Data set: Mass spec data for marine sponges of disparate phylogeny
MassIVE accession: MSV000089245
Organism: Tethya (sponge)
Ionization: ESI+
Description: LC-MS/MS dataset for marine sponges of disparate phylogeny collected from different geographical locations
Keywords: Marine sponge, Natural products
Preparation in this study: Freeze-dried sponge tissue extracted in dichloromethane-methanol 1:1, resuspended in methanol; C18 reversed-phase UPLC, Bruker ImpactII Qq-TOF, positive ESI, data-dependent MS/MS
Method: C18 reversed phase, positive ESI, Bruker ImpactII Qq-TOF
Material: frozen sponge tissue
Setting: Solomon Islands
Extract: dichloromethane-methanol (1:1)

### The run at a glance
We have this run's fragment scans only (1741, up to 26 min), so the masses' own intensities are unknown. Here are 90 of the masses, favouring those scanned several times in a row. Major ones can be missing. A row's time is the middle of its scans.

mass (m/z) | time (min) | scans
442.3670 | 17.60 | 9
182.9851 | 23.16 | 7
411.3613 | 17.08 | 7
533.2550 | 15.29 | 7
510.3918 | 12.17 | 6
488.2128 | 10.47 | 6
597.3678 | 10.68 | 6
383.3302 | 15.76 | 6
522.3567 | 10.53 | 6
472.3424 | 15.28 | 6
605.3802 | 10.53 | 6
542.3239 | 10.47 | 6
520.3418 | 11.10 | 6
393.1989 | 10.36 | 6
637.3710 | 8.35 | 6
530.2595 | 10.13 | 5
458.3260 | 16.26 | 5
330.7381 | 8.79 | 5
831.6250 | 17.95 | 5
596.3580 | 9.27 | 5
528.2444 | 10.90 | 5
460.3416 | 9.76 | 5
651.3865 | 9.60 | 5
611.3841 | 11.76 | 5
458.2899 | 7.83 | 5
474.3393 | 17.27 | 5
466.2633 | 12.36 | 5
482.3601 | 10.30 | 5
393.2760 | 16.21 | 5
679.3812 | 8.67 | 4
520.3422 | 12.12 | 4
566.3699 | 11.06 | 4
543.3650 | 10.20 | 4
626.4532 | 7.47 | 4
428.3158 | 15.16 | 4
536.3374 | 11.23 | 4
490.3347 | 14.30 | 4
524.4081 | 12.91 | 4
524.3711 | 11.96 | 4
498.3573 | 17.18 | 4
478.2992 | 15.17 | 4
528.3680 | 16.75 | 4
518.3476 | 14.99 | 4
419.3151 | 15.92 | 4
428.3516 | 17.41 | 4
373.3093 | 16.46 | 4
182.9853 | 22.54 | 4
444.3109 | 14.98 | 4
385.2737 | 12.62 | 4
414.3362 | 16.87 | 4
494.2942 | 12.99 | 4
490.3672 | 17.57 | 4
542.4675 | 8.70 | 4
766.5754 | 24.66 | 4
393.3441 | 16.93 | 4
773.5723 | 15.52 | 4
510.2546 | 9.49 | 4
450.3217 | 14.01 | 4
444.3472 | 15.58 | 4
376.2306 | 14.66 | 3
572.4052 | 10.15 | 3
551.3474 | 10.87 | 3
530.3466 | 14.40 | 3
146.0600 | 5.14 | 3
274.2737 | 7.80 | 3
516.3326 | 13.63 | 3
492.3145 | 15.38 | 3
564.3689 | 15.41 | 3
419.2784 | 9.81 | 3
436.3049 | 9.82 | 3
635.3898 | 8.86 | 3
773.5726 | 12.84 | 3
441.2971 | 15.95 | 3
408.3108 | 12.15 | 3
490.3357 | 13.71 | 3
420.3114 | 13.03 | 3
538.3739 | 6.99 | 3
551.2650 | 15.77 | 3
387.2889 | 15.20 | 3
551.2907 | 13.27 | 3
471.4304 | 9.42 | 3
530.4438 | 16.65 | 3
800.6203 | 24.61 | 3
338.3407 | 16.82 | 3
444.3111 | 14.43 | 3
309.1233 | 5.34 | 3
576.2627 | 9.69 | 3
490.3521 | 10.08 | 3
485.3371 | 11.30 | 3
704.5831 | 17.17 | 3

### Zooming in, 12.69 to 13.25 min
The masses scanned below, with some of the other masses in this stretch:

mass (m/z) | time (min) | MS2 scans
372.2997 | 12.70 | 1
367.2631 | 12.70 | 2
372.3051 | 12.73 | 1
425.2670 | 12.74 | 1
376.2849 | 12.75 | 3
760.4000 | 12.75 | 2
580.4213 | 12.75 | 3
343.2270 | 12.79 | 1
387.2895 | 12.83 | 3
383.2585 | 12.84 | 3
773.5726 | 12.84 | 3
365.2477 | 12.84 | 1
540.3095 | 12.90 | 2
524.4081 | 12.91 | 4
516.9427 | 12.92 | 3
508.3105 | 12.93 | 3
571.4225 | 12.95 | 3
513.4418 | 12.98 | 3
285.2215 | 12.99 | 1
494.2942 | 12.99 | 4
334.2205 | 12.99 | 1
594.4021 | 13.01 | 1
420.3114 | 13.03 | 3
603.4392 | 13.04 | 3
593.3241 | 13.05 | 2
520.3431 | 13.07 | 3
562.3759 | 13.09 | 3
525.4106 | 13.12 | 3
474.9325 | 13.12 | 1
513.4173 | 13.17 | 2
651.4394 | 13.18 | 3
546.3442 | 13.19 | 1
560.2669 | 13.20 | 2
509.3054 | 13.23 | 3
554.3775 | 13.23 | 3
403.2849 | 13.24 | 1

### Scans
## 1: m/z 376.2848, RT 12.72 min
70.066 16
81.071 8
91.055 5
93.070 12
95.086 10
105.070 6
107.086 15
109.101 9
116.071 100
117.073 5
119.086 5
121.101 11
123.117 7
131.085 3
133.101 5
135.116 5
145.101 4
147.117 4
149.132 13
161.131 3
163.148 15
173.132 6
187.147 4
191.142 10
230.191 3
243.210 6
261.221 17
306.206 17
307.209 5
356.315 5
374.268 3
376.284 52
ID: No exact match. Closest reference: FA 18:3 amide of leucine ([M+H]+ 392.3159), shifted by -16.0313 (-CH4). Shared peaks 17, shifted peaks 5. Ion C23H38NO3+, neutral C23H37NO3. The scaffold is a hypothesis.
Assigned peaks:
  70.066 = C4H8N+
  81.071 = C6H9+
  91.055 = C7H7+
  93.070 = C7H9+
  95.086 = C7H11+
  105.070 = C8H9+
  107.086 = C8H11+
  109.101 = C8H13+
  116.071 = C5H10NO2+
  119.086 = C9H11+
  131.085 = C10H11+
  133.101 = C10H13+
  145.101 = C11H13+
  147.117 = C11H15+
  149.132 = C11H17+
  161.131 = C12H17+
  163.148 = C12H19+
  173.132 = C13H17+
  187.147 = C14H19+
  243.210 = C18H27+
  261.221 = C18H29O+
  376.284 = C23H38NO3+ precursor

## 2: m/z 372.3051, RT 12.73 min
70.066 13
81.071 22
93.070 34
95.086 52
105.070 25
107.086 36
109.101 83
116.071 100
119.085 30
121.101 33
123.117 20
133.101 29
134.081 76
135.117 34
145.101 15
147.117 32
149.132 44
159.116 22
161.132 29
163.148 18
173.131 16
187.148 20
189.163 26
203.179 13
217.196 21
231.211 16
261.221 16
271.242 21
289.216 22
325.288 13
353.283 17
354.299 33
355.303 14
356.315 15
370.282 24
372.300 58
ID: Fragments with one fitting formula: 161.132 C12H17+, 159.116 C12H15+, 149.132 C11H17+, 147.117 C11H15+, 134.081 C5H12NO3+, 133.101 C10H13+, 119.085 C9H11+, 116.071 C5H10NO2+, 109.101 C8H13+, 107.086 C8H11+, 105.070 C8H9+, 95.086 C7H11+, 93.070 C7H9+, 81.071 C6H9+, 70.066 C4H8N+. Formula: undetermined. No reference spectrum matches.

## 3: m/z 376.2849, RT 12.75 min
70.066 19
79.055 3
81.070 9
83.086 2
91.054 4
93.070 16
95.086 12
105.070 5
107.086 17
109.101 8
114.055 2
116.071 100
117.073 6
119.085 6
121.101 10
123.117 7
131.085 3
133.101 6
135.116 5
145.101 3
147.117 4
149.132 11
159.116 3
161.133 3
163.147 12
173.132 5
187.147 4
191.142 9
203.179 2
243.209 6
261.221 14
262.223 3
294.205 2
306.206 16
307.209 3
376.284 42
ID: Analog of FA 18:3 amide of norvaline; mass difference -2.0157, -H2. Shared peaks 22, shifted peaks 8. Ion C23H38NO3+, neutral C23H37NO3. Treat the relationship as a lead only.
Assigned peaks:
  70.066 = C4H8N+
  79.055 = C6H7+
  81.070 = C6H9+
  83.086 = C6H11+
  91.054 = C7H7+
  93.070 = C7H9+
  95.086 = C7H11+
  105.070 = C8H9+
  107.086 = C8H11+
  109.101 = C8H13+
  116.071 = C5H10NO2+
  119.085 = C9H11+
  131.085 = C10H11+
  133.101 = C10H13+
  145.101 = C11H13+
  147.117 = C11H15+
  149.132 = C11H17+
  159.116 = C12H15+
  161.133 = C12H17+
  163.147 = C12H19+
  173.132 = C13H17+
  187.147 = C14H19+
  243.209 = C18H27+
  261.221 = C18H29O+
  376.284 = C23H38NO3+ precursor

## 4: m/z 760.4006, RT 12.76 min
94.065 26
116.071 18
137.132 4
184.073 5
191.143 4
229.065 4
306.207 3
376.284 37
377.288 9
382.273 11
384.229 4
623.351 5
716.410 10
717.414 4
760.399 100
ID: Precursor loses CO2 to 716.410. Fragments with one fitting formula: 116.071 C5H10NO2+, 94.065 C6H8N+. Formula: undetermined. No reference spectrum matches.

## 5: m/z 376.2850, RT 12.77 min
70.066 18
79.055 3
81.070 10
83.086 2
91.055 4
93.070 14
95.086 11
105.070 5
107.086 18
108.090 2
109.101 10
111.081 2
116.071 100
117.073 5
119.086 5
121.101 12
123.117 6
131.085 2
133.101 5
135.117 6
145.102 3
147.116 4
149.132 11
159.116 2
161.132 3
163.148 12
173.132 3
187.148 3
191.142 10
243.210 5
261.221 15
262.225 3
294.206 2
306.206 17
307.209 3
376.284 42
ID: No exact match. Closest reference: FA 18:3 amide of leucine ([M+H]+ 392.3159), shifted by -16.0313 (-CH4). (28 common, 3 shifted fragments) Ion C23H38NO3+, neutral C23H37NO3. Treat the relationship as a lead only.
Assigned peaks:
  70.066 = C4H8N+
  79.055 = C6H7+
  81.070 = C6H9+
  91.055 = C7H7+
  93.070 = C7H9+
  95.086 = C7H11+
  105.070 = C8H9+
  107.086 = C8H11+
  109.101 = C8H13+
  116.071 = C5H10NO2+
  119.086 = C9H11+
  131.085 = C10H11+
  133.101 = C10H13+
  145.102 = C11H13+
  147.116 = C11H15+
  149.132 = C11H17+
  159.116 = C12H15+
  161.132 = C12H17+
  163.148 = C12H19+
  173.132 = C13H17+
  187.148 = C14H19+
  243.210 = C18H27+
  261.221 = C18H29O+
  376.284 = C23H38NO3+ precursor

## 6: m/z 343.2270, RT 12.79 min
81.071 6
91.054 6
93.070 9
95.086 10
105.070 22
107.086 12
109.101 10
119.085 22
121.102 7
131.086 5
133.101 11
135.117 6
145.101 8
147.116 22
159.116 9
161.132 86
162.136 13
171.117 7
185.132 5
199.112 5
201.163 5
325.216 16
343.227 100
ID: Composition C22H31O3+; not identified further.
Assigned peaks:
  81.071 = C6H9+
  91.054 = C7H7+
  93.070 = C7H9+
  95.086 = C7H11+
  105.070 = C8H9+
  107.086 = C8H11+
  109.101 = C8H13+
  119.085 = C9H11+
  131.086 = C10H11+
  133.101 = C10H13+
  145.101 = C11H13+
  147.116 = C11H15+
  159.116 = C12H15+
  161.132 = C12H17+
  171.117 = C13H15+
  185.132 = C14H17+
  199.112 = C14H15O+
  201.163 = C15H21+
  325.216 = C22H29O2+ loss of H2O
  343.227 = C22H31O3+ precursor

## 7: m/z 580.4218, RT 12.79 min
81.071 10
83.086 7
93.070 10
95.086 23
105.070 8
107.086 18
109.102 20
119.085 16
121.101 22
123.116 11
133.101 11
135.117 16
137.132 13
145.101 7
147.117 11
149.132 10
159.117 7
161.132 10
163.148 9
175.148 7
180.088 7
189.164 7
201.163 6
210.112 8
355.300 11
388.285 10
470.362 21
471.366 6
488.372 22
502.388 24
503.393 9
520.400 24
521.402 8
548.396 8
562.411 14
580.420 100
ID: Likely formula C33H57NO7 ([M+H]+, ion C33H58NO7+).
Assigned peaks:
  81.071 = C6H9+
  83.086 = C6H11+
  93.070 = C7H9+
  95.086 = C7H11+
  105.070 = C8H9+
  107.086 = C8H11+
  109.102 = C8H13+
  119.085 = C9H11+
  133.101 = C10H13+
  145.101 = C11H13+
  147.117 = C11H15+
  149.132 = C11H17+
  159.117 = C12H15+
  161.132 = C12H17+
  163.148 = C12H19+
  175.148 = C13H19+
  180.088 = C6H14NO5+
  189.164 = C14H21+
  201.163 = C15H21+
  210.112 = C11H16NO3+
  355.300 = C25H39O+
  388.285 = C24H38NO3+
  470.362 = C30H48NO3+
  488.372 = C30H50NO4+ loss of C3H8O3
  502.388 = C31H52NO4+ loss of C2H6O3
  520.400 = C31H54NO5+ loss of C2H4O2
  548.396 = C32H54NO6+ loss of CH4O
  562.411 = C33H56NO6+ loss of H2O
  580.420 = C33H58NO7+ precursor

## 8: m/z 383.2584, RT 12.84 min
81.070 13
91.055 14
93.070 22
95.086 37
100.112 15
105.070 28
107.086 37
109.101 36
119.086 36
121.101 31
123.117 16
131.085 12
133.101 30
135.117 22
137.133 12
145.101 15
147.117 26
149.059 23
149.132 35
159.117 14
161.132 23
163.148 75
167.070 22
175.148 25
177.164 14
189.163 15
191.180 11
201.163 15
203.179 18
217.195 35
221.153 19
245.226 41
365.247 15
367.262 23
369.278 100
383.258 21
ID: Tentative composition C25H35O3+.
Assigned peaks:
  81.070 = C6H9+
  91.055 = C7H7+
  93.070 = C7H9+
  95.086 = C7H11+
  105.070 = C8H9+
  107.086 = C8H11+
  109.101 = C8H13+
  119.086 = C9H11+
  131.085 = C10H11+
  133.101 = C10H13+
  145.101 = C11H13+
  147.117 = C11H15+
  149.059 = C9H9O2+
  149.132 = C11H17+
  159.117 = C12H15+
  161.132 = C12H17+
  163.148 = C12H19+
  167.070 = C9H11O3+
  175.148 = C13H19+
  177.164 = C13H21+
  189.163 = C14H21+
  191.180 = C14H23+
  201.163 = C15H21+
  203.179 = C15H23+
  217.195 = C16H25+
  221.153 = C14H21O2+
  245.226 = C18H29+
  365.247 = C25H33O2+ loss of H2O
  383.258 = C25H35O3+ precursor

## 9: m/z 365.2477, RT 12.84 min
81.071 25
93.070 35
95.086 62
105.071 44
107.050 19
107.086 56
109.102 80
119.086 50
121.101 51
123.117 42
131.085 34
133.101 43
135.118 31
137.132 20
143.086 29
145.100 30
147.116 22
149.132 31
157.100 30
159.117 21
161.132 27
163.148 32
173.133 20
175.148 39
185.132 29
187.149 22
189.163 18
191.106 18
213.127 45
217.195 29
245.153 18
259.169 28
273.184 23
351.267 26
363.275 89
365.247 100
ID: Tentative composition C25H33O2+.
Assigned peaks:
  81.071 = C6H9+
  93.070 = C7H9+
  95.086 = C7H11+
  105.071 = C8H9+
  107.086 = C8H11+
  109.102 = C8H13+
  119.086 = C9H11+
  131.085 = C10H11+
  133.101 = C10H13+
  143.086 = C11H11+
  145.100 = C11H13+
  147.116 = C11H15+
  149.132 = C11H17+
  157.100 = C12H13+
  159.117 = C12H15+
  161.132 = C12H17+
  163.148 = C12H19+
  173.133 = C13H17+
  175.148 = C13H19+
  185.132 = C14H17+
  187.149 = C14H19+
  189.163 = C14H21+
  191.106 = C12H15O2+
  213.127 = C15H17O+
  217.195 = C16H25+
  245.153 = C16H21O2+
  259.169 = C17H23O2+
  273.184 = C18H25O2+ loss of C7H8
  365.247 = C25H33O2+ precursor

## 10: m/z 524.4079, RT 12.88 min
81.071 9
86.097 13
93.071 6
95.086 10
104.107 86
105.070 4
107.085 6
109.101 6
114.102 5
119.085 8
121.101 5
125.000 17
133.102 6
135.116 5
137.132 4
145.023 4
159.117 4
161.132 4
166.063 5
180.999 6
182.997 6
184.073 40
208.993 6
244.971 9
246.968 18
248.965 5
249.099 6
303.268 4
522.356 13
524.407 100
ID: Tentatively the lipid LPC O-19:0 (C27H58NO6P, [M+H]+).
Assigned peaks:
  81.071 = C6H9+
  86.097 = C5H12N+
  93.071 = C7H9+
  95.086 = C7H11+
  104.107 = C5H14NO+
  105.070 = C8H9+
  107.085 = C8H11+
  109.101 = C8H13+
  119.085 = C9H11+
  125.000 = C2H6O4P+
  133.102 = C10H13+
  159.117 = C12H15+
  161.132 = C12H17+
  166.063 = C5H13NO3P+
  184.073 = C5H15NO4P+
  524.407 = C27H59NO6P+ precursor

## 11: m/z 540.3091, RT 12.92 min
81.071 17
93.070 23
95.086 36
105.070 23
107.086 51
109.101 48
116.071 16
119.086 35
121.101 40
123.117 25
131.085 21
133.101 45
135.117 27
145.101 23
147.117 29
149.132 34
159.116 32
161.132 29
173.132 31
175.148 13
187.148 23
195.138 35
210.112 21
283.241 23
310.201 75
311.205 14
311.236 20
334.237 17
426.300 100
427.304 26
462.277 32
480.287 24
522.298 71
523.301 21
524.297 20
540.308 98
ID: Precursor loses H2O to 522.298, C2H4O2 to 480.287. Tentative formulas, best first: C28H47NO7P+ 0.56; C35H42NO4+ 0.30; C27H46N3O6S+ 0.08. Top candidate: [M+H]+ of C28H46NO7P. Assuming C28H47NO7P+: assigned ions: 522.298 C28H45NO6P+, 480.287 C26H43NO5P+, 462.277 C26H41NO4P+, 334.237 C20H32NO3+, 310.201 C17H28NO4+, 283.241 C21H31+, 210.112 C11H16NO3+, 195.138 C12H19O2+, 187.148 C14H19+, 175.148 C13H19+, 173.132 C13H17+, 161.132 C12H17+, 159.116 C12H15+, 149.132 C11H17+, 147.117 C11H15+, 145.101 C11H13+, 133.101 C10H13+, 131.085 C10H11+, 119.086 C9H11+, 116.071 C5H10NO2+, 109.101 C8H13+, 107.086 C8H11+, 105.070 C8H9+, 95.086 C7H11+, 93.070 C7H9+, 81.071 C6H9+. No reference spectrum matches.

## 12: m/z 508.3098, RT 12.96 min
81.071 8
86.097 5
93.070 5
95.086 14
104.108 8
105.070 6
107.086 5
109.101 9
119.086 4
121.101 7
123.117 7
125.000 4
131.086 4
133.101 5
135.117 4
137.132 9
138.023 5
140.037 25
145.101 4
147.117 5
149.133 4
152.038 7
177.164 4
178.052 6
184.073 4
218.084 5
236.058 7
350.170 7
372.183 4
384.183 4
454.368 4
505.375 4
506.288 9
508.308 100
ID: Fragments with one fitting formula: 149.133 C11H17+, 147.117 C11H15+, 133.101 C10H13+, 131.086 C10H11+, 119.086 C9H11+, 109.101 C8H13+, 107.086 C8H11+, 105.070 C8H9+, 104.108 C5H14NO+, 95.086 C7H11+, 93.070 C7H9+, 86.097 C5H12N+, 81.071 C6H9+. Commonly read as 104.108 (choline), though other structures fit. Formula: undetermined. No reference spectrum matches.

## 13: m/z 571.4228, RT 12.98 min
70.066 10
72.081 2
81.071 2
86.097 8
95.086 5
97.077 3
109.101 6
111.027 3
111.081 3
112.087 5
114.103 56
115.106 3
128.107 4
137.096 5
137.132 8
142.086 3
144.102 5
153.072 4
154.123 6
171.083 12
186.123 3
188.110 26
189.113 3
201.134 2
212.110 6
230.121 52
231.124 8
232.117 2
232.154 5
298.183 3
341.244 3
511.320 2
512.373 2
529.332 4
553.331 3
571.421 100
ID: Fragments with one fitting formula: 109.101 C8H13+, 97.077 C5H9N2+, 95.086 C7H11+, 86.097 C5H12N+, 70.066 C4H8N+. Commonly read as 70.066 (proline immonium), though other structures fit. Formula: undetermined. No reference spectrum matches.

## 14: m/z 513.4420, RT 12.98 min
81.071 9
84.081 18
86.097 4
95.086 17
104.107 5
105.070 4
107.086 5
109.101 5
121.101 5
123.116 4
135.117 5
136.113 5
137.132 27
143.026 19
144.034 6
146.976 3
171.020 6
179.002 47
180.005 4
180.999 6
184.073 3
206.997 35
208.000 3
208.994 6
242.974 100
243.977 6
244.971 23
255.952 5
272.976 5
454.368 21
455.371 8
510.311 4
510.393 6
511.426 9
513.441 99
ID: Precursor loses C3H9N to 454.368. Fragments with one fitting formula: 136.113 C9H14N+, 104.107 C5H14NO+, 95.086 C7H11+, 84.081 C5H10N+, 81.071 C6H9+. Commonly read as 84.081 (lysine or pipecolate immonium), though other structures fit. Formula: undetermined. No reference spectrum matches.

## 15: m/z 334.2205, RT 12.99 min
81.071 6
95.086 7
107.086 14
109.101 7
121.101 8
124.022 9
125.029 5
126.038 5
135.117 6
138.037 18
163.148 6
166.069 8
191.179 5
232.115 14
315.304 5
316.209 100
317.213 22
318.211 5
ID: Tentative composition C20H32NOS+.
Assigned peaks:
  81.071 = C6H9+
  95.086 = C7H11+
  107.086 = C8H11+
  109.101 = C8H13+
  124.022 = C6H6NS+
  126.038 = C6H8NS+
  138.037 = C7H8NS+
  163.148 = C12H19+
  166.069 = C9H12NS+
  191.179 = C14H23+
  232.115 = C14H18NS+
  316.209 = C20H30NS+ loss of H2O

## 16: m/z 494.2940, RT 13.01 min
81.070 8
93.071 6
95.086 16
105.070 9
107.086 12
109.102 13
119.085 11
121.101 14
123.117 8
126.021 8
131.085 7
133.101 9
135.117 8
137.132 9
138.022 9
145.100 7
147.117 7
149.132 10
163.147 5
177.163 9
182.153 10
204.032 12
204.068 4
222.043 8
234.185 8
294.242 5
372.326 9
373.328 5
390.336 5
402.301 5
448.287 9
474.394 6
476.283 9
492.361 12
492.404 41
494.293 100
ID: Tentative composition C27H44NO5S+.
Assigned peaks:
  81.070 = C6H9+
  93.071 = C7H9+
  95.086 = C7H11+
  105.070 = C8H9+
  107.086 = C8H11+
  109.102 = C8H13+
  119.085 = C9H11+
  126.021 = C2H8NO3S+
  131.085 = C10H11+
  133.101 = C10H13+
  138.022 = C3H8NO3S+
  145.100 = C11H13+
  147.117 = C11H15+
  149.132 = C11H17+
  163.147 = C12H19+
  177.163 = C13H21+
  182.153 = C11H20NO+
  204.032 = C7H10NO4S+
  204.068 = C8H14NO3S+
  222.043 = C7H12NO5S+
  234.185 = C15H24NO+
  294.242 = C18H32NO2+
  372.326 = C25H42NO+
  390.336 = C25H44NO2+
  448.287 = C26H42NO3S+ loss of CH2O2
  476.283 = C27H42NO4S+ loss of H2O
  494.293 = C27H44NO5S+ precursor

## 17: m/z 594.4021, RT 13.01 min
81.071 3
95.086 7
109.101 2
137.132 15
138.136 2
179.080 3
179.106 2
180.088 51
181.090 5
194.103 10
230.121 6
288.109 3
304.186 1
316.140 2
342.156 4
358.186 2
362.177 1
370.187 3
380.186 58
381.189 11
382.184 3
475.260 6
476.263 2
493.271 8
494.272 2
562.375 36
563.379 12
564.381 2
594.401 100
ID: Precursor loses CH4O to 562.375. Fragments with one fitting formula: 95.086 C7H11+, 81.071 C6H9+. Formula: undetermined. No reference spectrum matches.

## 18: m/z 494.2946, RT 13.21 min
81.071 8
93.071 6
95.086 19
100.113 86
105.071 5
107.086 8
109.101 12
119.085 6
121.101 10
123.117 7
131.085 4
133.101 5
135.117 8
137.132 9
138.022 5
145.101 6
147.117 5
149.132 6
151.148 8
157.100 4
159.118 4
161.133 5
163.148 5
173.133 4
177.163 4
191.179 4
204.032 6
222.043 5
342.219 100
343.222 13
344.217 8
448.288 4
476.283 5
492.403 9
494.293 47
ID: Fragments with one fitting formula: 151.148 C11H19+, 149.132 C11H17+, 145.101 C11H13+, 133.101 C10H13+, 119.085 C9H11+, 109.101 C8H13+, 107.086 C8H11+, 100.113 C6H14N+, 95.086 C7H11+, 93.071 C7H9+, 81.071 C6H9+. Formula: undetermined. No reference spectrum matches.

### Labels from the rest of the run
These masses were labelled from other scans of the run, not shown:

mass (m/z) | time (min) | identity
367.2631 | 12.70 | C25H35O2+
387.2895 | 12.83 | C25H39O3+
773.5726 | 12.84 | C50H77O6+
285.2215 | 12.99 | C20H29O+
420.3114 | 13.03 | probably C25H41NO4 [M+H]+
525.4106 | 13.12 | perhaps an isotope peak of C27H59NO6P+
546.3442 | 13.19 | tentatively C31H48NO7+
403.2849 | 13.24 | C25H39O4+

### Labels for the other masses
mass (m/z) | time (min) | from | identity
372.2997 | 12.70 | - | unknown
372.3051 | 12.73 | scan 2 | unknown
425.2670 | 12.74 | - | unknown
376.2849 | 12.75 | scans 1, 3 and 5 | probably C23H37NO3 [M+H]+
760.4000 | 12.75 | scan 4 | unknown
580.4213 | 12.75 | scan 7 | probably C33H57NO7 [M+H]+
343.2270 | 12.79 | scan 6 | C22H31O3+
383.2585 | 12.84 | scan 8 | tentatively C25H35O3+
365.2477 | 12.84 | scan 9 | tentatively C25H33O2+
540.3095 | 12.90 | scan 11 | unknown
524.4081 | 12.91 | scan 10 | tentatively LPC O-19:0, C27H58NO6P [M+H]+
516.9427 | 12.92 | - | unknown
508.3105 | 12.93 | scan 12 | unknown
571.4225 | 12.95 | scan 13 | unknown
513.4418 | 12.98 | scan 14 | unknown
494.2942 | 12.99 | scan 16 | tentatively C27H44NO5S+
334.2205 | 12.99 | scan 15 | tentatively C20H32NOS+
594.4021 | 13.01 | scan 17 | unknown
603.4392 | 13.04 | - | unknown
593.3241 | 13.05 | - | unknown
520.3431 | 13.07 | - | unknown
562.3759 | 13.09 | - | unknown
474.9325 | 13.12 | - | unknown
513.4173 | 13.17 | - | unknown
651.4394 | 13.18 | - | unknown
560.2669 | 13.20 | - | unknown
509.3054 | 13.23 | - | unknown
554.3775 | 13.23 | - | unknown